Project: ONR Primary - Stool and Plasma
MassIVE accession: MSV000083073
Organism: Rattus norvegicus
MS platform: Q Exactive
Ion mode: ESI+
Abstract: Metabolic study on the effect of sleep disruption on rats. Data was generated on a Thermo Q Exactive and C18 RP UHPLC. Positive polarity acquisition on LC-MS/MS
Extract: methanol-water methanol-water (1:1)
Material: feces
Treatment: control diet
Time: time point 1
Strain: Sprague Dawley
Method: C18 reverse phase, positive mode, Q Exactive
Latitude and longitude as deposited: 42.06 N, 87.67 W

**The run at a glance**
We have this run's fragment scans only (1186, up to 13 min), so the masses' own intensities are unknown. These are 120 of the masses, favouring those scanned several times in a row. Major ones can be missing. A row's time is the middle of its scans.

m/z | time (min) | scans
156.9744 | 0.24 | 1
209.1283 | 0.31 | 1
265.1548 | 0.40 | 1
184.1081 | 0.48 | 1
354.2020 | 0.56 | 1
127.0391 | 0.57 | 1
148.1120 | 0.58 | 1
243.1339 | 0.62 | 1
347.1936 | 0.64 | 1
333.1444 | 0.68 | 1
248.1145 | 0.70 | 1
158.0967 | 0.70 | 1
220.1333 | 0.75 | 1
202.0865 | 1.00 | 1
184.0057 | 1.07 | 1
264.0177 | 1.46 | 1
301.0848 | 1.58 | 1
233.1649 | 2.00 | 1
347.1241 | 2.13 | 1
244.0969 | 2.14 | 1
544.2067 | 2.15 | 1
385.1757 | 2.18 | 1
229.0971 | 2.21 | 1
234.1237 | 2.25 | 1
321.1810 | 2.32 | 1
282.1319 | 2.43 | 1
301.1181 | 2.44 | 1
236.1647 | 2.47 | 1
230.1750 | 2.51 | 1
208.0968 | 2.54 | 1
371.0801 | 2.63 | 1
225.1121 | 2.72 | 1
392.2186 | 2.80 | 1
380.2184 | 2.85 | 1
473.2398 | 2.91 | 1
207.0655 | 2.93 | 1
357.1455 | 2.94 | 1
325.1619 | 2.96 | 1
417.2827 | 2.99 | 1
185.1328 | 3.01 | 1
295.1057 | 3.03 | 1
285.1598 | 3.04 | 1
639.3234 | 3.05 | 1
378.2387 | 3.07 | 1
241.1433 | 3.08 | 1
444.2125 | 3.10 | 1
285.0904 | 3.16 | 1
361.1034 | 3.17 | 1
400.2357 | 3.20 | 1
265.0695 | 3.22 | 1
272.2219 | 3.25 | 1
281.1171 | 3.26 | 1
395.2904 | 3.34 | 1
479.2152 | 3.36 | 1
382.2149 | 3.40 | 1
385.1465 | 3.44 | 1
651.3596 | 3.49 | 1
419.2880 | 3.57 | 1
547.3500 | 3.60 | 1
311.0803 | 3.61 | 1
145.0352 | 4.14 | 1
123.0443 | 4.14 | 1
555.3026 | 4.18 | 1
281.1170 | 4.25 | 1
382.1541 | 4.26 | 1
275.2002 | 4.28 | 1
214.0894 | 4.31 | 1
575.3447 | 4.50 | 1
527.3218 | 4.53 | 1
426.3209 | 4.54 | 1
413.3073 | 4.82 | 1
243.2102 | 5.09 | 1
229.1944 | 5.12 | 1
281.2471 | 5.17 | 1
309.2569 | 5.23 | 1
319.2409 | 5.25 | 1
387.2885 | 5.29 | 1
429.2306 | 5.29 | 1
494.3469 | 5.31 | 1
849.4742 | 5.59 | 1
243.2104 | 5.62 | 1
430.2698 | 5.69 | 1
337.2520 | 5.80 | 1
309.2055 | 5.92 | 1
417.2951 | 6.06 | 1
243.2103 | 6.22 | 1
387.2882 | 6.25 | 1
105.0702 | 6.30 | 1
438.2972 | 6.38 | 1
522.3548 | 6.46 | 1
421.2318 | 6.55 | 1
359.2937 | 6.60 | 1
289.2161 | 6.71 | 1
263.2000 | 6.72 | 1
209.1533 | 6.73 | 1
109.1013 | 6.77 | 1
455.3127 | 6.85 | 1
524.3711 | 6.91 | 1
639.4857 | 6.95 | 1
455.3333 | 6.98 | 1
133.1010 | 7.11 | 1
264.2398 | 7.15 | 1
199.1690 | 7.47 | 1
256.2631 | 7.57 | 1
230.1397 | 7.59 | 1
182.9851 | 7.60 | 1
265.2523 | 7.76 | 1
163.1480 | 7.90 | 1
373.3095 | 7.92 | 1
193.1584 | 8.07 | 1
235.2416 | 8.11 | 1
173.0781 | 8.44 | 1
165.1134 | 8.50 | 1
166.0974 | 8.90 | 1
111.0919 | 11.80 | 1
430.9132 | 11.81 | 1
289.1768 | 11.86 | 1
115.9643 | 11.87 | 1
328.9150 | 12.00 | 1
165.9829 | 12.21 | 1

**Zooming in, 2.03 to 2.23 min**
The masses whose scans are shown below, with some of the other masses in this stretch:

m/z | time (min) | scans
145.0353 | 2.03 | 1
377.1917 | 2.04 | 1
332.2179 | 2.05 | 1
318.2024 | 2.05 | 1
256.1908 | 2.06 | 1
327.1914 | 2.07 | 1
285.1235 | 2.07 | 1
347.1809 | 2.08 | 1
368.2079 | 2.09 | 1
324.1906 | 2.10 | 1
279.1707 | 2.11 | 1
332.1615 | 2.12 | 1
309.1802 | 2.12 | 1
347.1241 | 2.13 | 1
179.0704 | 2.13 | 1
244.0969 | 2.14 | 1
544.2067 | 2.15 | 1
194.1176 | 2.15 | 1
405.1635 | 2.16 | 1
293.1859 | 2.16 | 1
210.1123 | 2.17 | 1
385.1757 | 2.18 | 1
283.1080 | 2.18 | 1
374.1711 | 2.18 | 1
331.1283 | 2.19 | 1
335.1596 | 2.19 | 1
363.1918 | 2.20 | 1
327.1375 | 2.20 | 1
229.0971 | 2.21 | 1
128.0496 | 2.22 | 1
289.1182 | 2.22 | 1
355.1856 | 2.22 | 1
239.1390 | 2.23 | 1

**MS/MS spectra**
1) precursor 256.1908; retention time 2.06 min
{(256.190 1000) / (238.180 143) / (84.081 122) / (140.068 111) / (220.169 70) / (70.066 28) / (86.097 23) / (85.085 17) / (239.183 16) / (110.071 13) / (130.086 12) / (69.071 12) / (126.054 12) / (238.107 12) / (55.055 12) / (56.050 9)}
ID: Composition C14H26NO3+; not identified further. This scan alone may not settle the call.
Assigned peaks:
- 55.055: C4H7+
- 56.050: C3H6N+
- 69.071: C5H9+
- 70.066: C4H8N+
- 84.081: C5H10N+
- 86.097: C5H12N+
- 130.086: C6H12NO2+
- 238.180: C14H24NO2+
- 256.190: C14H26NO3+ (precursor)

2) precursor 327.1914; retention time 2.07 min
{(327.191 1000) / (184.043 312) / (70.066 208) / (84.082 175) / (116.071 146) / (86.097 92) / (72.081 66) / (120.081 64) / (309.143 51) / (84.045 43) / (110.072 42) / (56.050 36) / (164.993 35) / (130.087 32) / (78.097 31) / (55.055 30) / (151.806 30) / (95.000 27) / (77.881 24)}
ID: Ion formula probably C16H27N2O5+. This scan alone may not settle the call.
Assigned peaks:
- 55.055: C4H7+
- 56.050: C3H6N+
- 70.066: C4H8N+
- 72.081: C4H10N+
- 84.045: C4H6NO+
- 84.082: C5H10N+
- 86.097: C5H12N+
- 116.071: C5H10NO2+
- 120.081: C8H10N+
- 130.087: C6H12NO2+
- 327.191: C16H27N2O5+ (precursor)

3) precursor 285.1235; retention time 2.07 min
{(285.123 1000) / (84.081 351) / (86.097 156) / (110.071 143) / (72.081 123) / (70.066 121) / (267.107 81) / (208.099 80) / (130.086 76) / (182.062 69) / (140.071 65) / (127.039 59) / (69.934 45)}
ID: Ion formula probably C16H17N2O3+. Another ion of the same compound would help confirm this.
Assigned peaks:
- 70.066: C4H8N+
- 72.081: C4H10N+
- 84.081: C5H10N+
- 127.039: C6H7O3+
- 130.086: C6H12NO2+
- 140.071: C7H10NO2+
- 208.099: C14H12N2+•
- 285.123: C16H17N2O3+ (precursor)

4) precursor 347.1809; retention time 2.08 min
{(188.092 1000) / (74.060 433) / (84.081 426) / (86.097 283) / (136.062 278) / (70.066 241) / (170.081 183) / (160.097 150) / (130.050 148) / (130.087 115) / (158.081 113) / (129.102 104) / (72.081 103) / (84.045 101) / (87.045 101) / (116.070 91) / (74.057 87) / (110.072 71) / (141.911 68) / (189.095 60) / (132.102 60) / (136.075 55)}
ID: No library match. Tentative formulas, best first: C15H27N2O7+, score 0.48. Small ions: 170.081 C8H12NO3+, 132.102 C6H14NO2+, 130.087 C6H12NO2+, 130.050 C5H8NO3+, 116.070 C5H10NO2+, 87.045 C4H7O2+, 86.097 C5H12N+, 84.081 C5H10N+, 84.045 C4H6NO+, 74.060 C3H8NO+, 72.081 C4H10N+, 70.066 C4H8N+. Often a marker: 86.097 (leucine or isoleucine immonium), 84.081 (lysine or pipecolate immonium), 70.066 (proline immonium); isomers are possible.

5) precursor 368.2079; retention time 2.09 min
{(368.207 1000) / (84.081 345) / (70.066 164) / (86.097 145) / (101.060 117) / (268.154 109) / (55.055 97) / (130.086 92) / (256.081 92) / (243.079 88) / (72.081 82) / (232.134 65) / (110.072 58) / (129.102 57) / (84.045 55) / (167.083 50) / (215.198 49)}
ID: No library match. Tentative formulas, best first: C20H26N5O2+, score 0.34. Small ions: 130.086 C6H12NO2+, 129.102 C6H13N2O+, 101.060 C5H9O2+, 86.097 C5H12N+, 84.081 C5H10N+, 84.045 C4H6NO+, 72.081 C4H10N+, 70.066 C4H8N+, 55.055 C4H7+. Often a marker: 86.097 (leucine or isoleucine immonium), 84.081 (lysine or pipecolate immonium), 84.045 (glutamate or glutamine fragment); isomers are possible.

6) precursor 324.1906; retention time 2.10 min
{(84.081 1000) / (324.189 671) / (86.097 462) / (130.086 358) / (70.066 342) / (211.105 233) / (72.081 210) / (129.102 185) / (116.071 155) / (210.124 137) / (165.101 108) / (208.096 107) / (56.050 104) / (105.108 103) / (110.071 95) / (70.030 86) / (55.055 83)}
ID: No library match. Tentative formulas, best first: C16H26N3O4+, score 0.29. Small ions: 130.086 C6H12NO2+, 129.102 C6H13N2O+, 116.071 C5H10NO2+, 110.071 C5H8N3+, 86.097 C5H12N+, 84.081 C5H10N+, 72.081 C4H10N+, 70.066 C4H8N+, 70.030 C3H4NO+, 56.050 C3H6N+. Often a marker: 86.097 (leucine or isoleucine immonium), 84.081 (lysine or pipecolate immonium), 70.066 (proline immonium); isomers are possible.

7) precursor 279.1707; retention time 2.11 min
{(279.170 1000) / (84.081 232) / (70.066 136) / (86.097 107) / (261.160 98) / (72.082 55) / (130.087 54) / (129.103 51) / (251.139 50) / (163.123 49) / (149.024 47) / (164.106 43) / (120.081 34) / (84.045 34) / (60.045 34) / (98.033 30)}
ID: Ion formula probably C15H23N2O3+.
Assigned peaks:
- 60.045: C2H6NO+
- 70.066: C4H8N+
- 72.082: C4H10N+
- 84.045: C4H6NO+
- 84.081: C5H10N+
- 86.097: C5H12N+
- 120.081: C8H10N+
- 129.103: C6H13N2O+
- 130.087: C6H12NO2+
- 149.024: C8H5O3+
- 163.123: C10H15N2+
- 251.139: C13H19N2O3+
- 261.160: C15H21N2O2+
- 279.170: C15H23N2O3+ (precursor)

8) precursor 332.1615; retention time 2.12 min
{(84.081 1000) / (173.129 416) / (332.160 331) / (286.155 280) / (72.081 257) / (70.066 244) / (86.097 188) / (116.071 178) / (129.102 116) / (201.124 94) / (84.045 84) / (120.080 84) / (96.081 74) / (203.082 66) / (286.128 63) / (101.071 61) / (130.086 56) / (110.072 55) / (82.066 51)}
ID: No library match. Tentative formulas, best first: C17H22N3O4+, score 0.25. Small ions: 130.086 C6H12NO2+, 120.080 C8H10N+, 116.071 C5H10NO2+, 101.071 C4H9N2O+, 96.081 C6H10N+, 86.097 C5H12N+, 84.081 C5H10N+, 84.045 C4H6NO+, 82.066 C5H8N+, 72.081 C4H10N+, 70.066 C4H8N+. Often a marker: 86.097 (leucine or isoleucine immonium), 84.081 (lysine or pipecolate immonium), 70.066 (proline immonium); isomers are possible.

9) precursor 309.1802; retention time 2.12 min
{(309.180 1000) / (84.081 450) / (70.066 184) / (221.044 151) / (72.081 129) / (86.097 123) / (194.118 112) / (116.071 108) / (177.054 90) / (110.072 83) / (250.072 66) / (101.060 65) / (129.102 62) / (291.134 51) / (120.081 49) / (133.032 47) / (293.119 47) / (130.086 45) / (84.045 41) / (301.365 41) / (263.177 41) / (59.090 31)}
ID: Ion formula probably C16H25N2O4+.
Assigned peaks:
- 70.066: C4H8N+
- 72.081: C4H10N+
- 84.045: C4H6NO+
- 84.081: C5H10N+
- 86.097: C5H12N+
- 101.060: C5H9O2+
- 116.071: C5H10NO2+
- 120.081: C8H10N+
- 129.102: C6H13N2O+
- 130.086: C6H12NO2+
- 177.054: C10H9O3+
- 194.118: C11H16NO2+
- 263.177: C15H23N2O2+
- 309.180: C16H25N2O4+ (precursor)

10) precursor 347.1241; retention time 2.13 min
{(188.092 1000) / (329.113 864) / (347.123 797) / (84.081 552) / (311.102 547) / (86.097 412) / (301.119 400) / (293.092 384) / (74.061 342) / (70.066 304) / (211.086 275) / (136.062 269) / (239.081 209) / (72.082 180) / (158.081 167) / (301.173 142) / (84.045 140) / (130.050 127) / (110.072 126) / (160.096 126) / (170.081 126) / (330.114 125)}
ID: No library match. Tentative formulas, best first: C17H19N2O6+, score 0.86. The first would be C17H18N2O6 as [M+H]+. If C17H19N2O6+: fragments: 329.113 C17H17N2O5+, 311.102 C17H15N2O4+, 301.119 C16H17N2O4+, 293.092 C17H13N2O3+, 239.081 C14H11N2O2+, 211.086 C13H11N2O+, 188.092 C8H14NO4+, 170.081 C8H12NO3+, 160.096 C7H14NO3+, 158.081 C7H12NO3+, 136.062 C4H10NO4+, 130.050 C5H8NO3+, 86.097 C5H12N+, 84.081 C5H10N+, 84.045 C4H6NO+, 74.061 C3H8NO+, 72.082 C4H10N+, 70.066 C4H8N+. Losses from the precursor: CH2O2 to 301.119.

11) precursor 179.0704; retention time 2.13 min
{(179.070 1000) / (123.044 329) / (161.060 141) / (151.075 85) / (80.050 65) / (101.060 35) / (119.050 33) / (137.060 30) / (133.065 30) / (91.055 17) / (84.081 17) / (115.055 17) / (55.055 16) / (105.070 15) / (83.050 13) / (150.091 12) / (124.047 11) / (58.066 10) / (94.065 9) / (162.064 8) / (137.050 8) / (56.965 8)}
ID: Composition C10H11O3+; not identified further.
Assigned peaks:
- 55.055: C4H7+
- 83.050: C5H7O+
- 91.055: C7H7+
- 105.070: C8H9+
- 115.055: C9H7+
- 119.050: C8H7O+
- 123.044: C7H7O2+
- 133.065: C9H9O+
- 137.060: C8H9O2+
- 151.075: C9H11O2+
- 161.060: C10H9O2+
- 179.070: C10H11O3+ (precursor)

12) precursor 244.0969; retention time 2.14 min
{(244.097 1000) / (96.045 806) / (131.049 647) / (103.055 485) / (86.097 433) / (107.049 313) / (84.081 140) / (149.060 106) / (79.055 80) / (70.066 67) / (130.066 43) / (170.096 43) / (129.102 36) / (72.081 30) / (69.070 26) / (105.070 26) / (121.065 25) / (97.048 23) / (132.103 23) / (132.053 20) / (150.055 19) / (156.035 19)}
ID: Ion formula probably C14H14NO3+.
Assigned peaks:
- 70.066: C4H8N+
- 79.055: C6H7+
- 96.045: C5H6NO+
- 103.055: C8H7+
- 107.049: C7H7O+
- 130.066: C9H8N+
- 131.049: C9H7O+
- 149.060: C9H9O2+
- 170.096: C12H12N+
- 244.097: C14H14NO3+ (precursor)

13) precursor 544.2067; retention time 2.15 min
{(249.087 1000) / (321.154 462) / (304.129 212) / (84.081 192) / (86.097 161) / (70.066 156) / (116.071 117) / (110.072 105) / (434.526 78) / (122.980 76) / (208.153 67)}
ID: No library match. Formula: undetermined. Small ions: 116.071 C5H10NO2+, 110.072 C5H8N3+, 86.097 C5H12N+, 84.081 C5H10N+, 70.066 C4H8N+. Often a marker: 86.097 (leucine or isoleucine immonium), 84.081 (lysine or pipecolate immonium), 70.066 (proline immonium); isomers are possible.

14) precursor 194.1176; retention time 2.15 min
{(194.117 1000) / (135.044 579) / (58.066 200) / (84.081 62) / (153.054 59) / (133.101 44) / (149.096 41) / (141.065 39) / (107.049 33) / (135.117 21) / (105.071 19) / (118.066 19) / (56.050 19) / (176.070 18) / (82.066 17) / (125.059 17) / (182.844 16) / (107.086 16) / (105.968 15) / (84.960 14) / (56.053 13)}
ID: [M]+ of C11H16NO2; best candidate, uncertain: (4-carboxyphenyl)methyl-trimethylazanium, C[N+](C)(C)Cc1ccc(C(=O)O)cc1.
Assigned peaks:
- 58.066: C3H8N+
- 84.081: C5H10N+
- 107.049: C7H7O+
- 133.101: C10H13+
- 135.044: C8H7O2+
- 149.096: C10H13O+
- 194.117: C11H16NO2+ (precursor)
Ranked candidates for C11H16NO2 [M]+:
- (4-carboxyphenyl)methyl-trimethylazanium, C[N+](C)(C)Cc1ccc(C(=O)O)cc1 (0.54)
- (3-carboxyphenyl)methyl-trimethylazanium, C[N+](C)(C)Cc1cccc(C(=O)O)c1 (0.06)
- none of these (0.40)

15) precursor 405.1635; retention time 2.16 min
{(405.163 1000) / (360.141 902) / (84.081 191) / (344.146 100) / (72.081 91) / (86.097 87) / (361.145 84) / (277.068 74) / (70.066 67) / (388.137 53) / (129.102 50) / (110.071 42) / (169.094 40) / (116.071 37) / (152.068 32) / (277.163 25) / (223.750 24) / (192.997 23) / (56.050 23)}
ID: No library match. Tentative formulas, best first: C18H26N2NaO7+, score 0.12. Small ions: 129.102 C6H13N2O+, 86.097 C5H12N+, 84.081 C5H10N+, 72.081 C4H10N+, 70.066 C4H8N+. Often a marker: 84.081 (lysine or pipecolate immonium); isomers are possible.

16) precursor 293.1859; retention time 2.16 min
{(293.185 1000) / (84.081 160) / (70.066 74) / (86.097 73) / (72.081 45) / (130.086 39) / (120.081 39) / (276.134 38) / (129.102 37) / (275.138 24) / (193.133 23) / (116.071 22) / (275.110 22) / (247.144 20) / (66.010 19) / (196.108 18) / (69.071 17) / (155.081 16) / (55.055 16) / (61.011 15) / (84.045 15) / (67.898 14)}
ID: Ion formula probably C16H25N2O3+.
Assigned peaks:
- 55.055: C4H7+
- 66.010: C4H2O+•
- 69.071: C5H9+
- 70.066: C4H8N+
- 72.081: C4H10N+
- 84.045: C4H6NO+
- 84.081: C5H10N+
- 86.097: C5H12N+
- 116.071: C5H10NO2+
- 120.081: C8H10N+
- 129.102: C6H13N2O+
- 130.086: C6H12NO2+
- 193.133: C11H17N2O+
- 247.144: C14H19N2O2+
- 293.185: C16H25N2O3+ (precursor)

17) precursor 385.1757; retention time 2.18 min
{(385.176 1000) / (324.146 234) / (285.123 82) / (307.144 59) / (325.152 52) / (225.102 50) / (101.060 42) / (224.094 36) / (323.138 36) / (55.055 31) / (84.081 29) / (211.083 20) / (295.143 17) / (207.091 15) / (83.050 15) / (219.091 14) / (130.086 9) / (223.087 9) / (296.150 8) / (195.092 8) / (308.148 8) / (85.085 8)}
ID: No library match. Tentative formulas, best first: C21H25N2O5+, score 0.85. The first would be C21H24N2O5 as [M+H]+. If C21H25N2O5+: assigned product ions: 323.138 C19H19N2O3+, 307.144 C19H19N2O2+, 295.143 C18H19N2O2+, 285.123 C16H17N2O3+, 225.102 C14H13N2O+, 219.091 C15H11N2+, 207.091 C14H11N2+, 130.086 C6H12NO2+, 101.060 C5H9O2+, 84.081 C5H10N+, 83.050 C5H7O+, 55.055 C4H7+.

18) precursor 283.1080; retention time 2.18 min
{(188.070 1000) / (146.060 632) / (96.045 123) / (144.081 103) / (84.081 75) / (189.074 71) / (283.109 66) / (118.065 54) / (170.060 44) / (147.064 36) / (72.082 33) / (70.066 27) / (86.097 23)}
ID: Composition C16H15N2O3+; not identified further.
Assigned peaks:
- 96.045: C5H6NO+
- 118.065: C8H8N+
- 144.081: C10H10N+
- 146.060: C9H8NO+
- 170.060: C11H8NO+
- 188.070: C11H10NO2+
- 283.109: C16H15N2O3+ (precursor)
Ranked candidates for C16H15N2O3 [M]+:
- O=C(O)C(Cc1c[nH]c2ccccc12)[n+]1cccc(O)c1 (in silico) (0.23)
- none of these (0.77)

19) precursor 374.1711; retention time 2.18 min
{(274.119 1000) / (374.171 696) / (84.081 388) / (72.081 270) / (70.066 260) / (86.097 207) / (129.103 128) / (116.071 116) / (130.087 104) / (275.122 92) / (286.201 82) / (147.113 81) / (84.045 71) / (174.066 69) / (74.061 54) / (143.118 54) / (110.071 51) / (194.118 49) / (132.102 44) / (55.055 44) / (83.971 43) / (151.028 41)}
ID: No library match. Tentative formulas, best first: C19H24N3O5+, score 0.40. Small ions: 147.113 C6H15N2O2+, 143.118 C7H15N2O+, 130.087 C6H12NO2+, 129.103 C6H13N2O+, 116.071 C5H10NO2+, 110.071 C5H8N3+, 86.097 C5H12N+, 84.081 C5H10N+, 84.045 C4H6NO+, 74.061 C3H8NO+, 72.081 C4H10N+, 70.066 C4H8N+. Often a marker: 86.097 (leucine or isoleucine immonium), 84.081 (lysine or pipecolate immonium), 70.066 (proline immonium); isomers are possible.

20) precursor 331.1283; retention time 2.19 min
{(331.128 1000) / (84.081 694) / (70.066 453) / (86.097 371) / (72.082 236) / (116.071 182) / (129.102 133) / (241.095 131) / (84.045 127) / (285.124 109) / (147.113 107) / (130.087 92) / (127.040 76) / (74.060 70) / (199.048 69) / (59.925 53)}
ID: Ion C17H19N2O5+; neutral C17H18N2O5, RDBE 10; structure open.
Assigned peaks:
- 70.066: C4H8N+
- 72.082: C4H10N+
- 74.060: C3H8NO+
- 84.045: C4H6NO+
- 84.081: C5H10N+
- 86.097: C5H12N+
- 116.071: C5H10NO2+
- 127.040: C6H7O3+
- 129.102: C6H13N2O+
- 130.087: C6H12NO2+
- 241.095: C11H15NO5+•
- 285.124: C16H17N2O3+
- 331.128: C17H19N2O5+ (precursor)

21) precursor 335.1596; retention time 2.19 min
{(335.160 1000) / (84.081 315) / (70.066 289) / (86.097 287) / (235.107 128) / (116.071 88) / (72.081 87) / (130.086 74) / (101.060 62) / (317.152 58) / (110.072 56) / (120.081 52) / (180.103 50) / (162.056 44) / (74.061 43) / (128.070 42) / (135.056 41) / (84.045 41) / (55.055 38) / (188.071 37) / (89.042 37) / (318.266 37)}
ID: Ion formula probably C17H23N2O5+. Class: Carboxylic acids and derivatives.
Assigned peaks:
- 55.055: C4H7+
- 70.066: C4H8N+
- 72.081: C4H10N+
- 74.061: C3H8NO+
- 84.045: C4H6NO+
- 84.081: C5H10N+
- 86.097: C5H12N+
- 101.060: C5H9O2+
- 116.071: C5H10NO2+
- 120.081: C8H10N+
- 128.070: C6H10NO2+
- 130.086: C6H12NO2+
- 135.056: C7H7N2O+
- 162.056: C9H8NO2+
- 180.103: C10H14NO2+
- 188.071: C11H10NO2+
- 235.107: C12H15N2O3+
- 335.160: C17H23N2O5+ (precursor)

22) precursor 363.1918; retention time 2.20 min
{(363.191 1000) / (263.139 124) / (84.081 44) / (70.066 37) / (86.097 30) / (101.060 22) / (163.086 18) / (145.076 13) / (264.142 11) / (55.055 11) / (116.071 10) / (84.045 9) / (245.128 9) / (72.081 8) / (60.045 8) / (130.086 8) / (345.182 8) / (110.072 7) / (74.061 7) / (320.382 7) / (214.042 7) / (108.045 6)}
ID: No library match. Tentative formulas, best first: C19H27N2O5+, score 0.57. The first would be C19H26N2O5 as [M+H]+. If C19H27N2O5+: assigned ions: 345.182 C19H25N2O4+, 263.139 C14H19N2O3+, 245.128 C14H17N2O2+, 163.086 C9H11N2O+, 145.076 C9H9N2+, 130.086 C6H12NO2+, 116.071 C5H10NO2+, 108.045 C6H6NO+, 101.060 C5H9O2+, 86.097 C5H12N+, 84.081 C5H10N+, 84.045 C4H6NO+, 74.061 C3H8NO+, 72.081 C4H10N+, 70.066 C4H8N+, 60.045 C2H6NO+, 55.055 C4H7+.

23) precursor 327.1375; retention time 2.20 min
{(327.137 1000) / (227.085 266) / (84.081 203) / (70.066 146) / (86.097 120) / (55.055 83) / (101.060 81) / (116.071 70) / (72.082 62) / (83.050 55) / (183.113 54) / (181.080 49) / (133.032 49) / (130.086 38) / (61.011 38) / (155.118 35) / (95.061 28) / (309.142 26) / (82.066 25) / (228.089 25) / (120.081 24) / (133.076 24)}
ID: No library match. Tentative formulas, best first: C15H23N2O4S+, score 0.11. Losses from the precursor: C6H10O4 to 181.080. Small ions: 155.118 C8H15N2O+, 133.076 C8H9N2+, 120.081 C8H10N+, 116.071 C5H10NO2+, 101.060 C5H9O2+, 95.061 C5H7N2+, 86.097 C5H12N+, 84.081 C5H10N+, 83.050 C5H7O+, 82.066 C5H8N+, 72.082 C4H10N+, 70.066 C4H8N+, 55.055 C4H7+. Often a marker: 86.097 (leucine or isoleucine immonium), 84.081 (lysine or pipecolate immonium), 70.066 (proline immonium); isomers are possible.

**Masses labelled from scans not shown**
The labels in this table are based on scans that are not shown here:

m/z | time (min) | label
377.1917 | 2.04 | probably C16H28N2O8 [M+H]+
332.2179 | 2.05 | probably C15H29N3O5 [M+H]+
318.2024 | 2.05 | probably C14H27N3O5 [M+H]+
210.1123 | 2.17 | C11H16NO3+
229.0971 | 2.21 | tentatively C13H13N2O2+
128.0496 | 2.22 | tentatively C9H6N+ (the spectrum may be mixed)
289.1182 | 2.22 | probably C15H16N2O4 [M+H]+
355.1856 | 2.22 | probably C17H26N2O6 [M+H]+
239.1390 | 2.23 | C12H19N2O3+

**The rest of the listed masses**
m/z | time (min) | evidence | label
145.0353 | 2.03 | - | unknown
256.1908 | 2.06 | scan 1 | probably C14H26NO3+
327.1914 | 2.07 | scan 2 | tentatively C16H27N2O5+
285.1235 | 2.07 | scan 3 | tentatively C16H17N2O3+
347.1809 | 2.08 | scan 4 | unknown
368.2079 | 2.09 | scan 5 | unknown
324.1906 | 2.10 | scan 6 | unknown
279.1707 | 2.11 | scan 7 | tentatively C15H23N2O3+
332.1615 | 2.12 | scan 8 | unknown
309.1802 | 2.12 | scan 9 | tentatively C16H25N2O4+
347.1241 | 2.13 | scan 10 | unknown
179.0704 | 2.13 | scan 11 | C10H11O3+
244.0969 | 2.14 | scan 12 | tentatively C14H14NO3+
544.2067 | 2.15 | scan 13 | unknown
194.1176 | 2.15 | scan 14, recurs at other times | tentatively (4-carboxyphenyl)methyl-trimethylazanium, C11H16NO2 [M]+, usually a lab contaminant (perhaps background, or a peak's tail)
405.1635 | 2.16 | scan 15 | unknown
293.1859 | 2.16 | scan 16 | tentatively C16H25N2O3+
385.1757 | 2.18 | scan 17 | unknown
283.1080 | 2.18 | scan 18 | C16H15N2O3+
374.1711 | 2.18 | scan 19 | unknown
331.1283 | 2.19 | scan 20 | C17H19N2O5+
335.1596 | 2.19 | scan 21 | tentatively C17H23N2O5+
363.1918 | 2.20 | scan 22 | unknown
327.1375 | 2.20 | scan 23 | unknown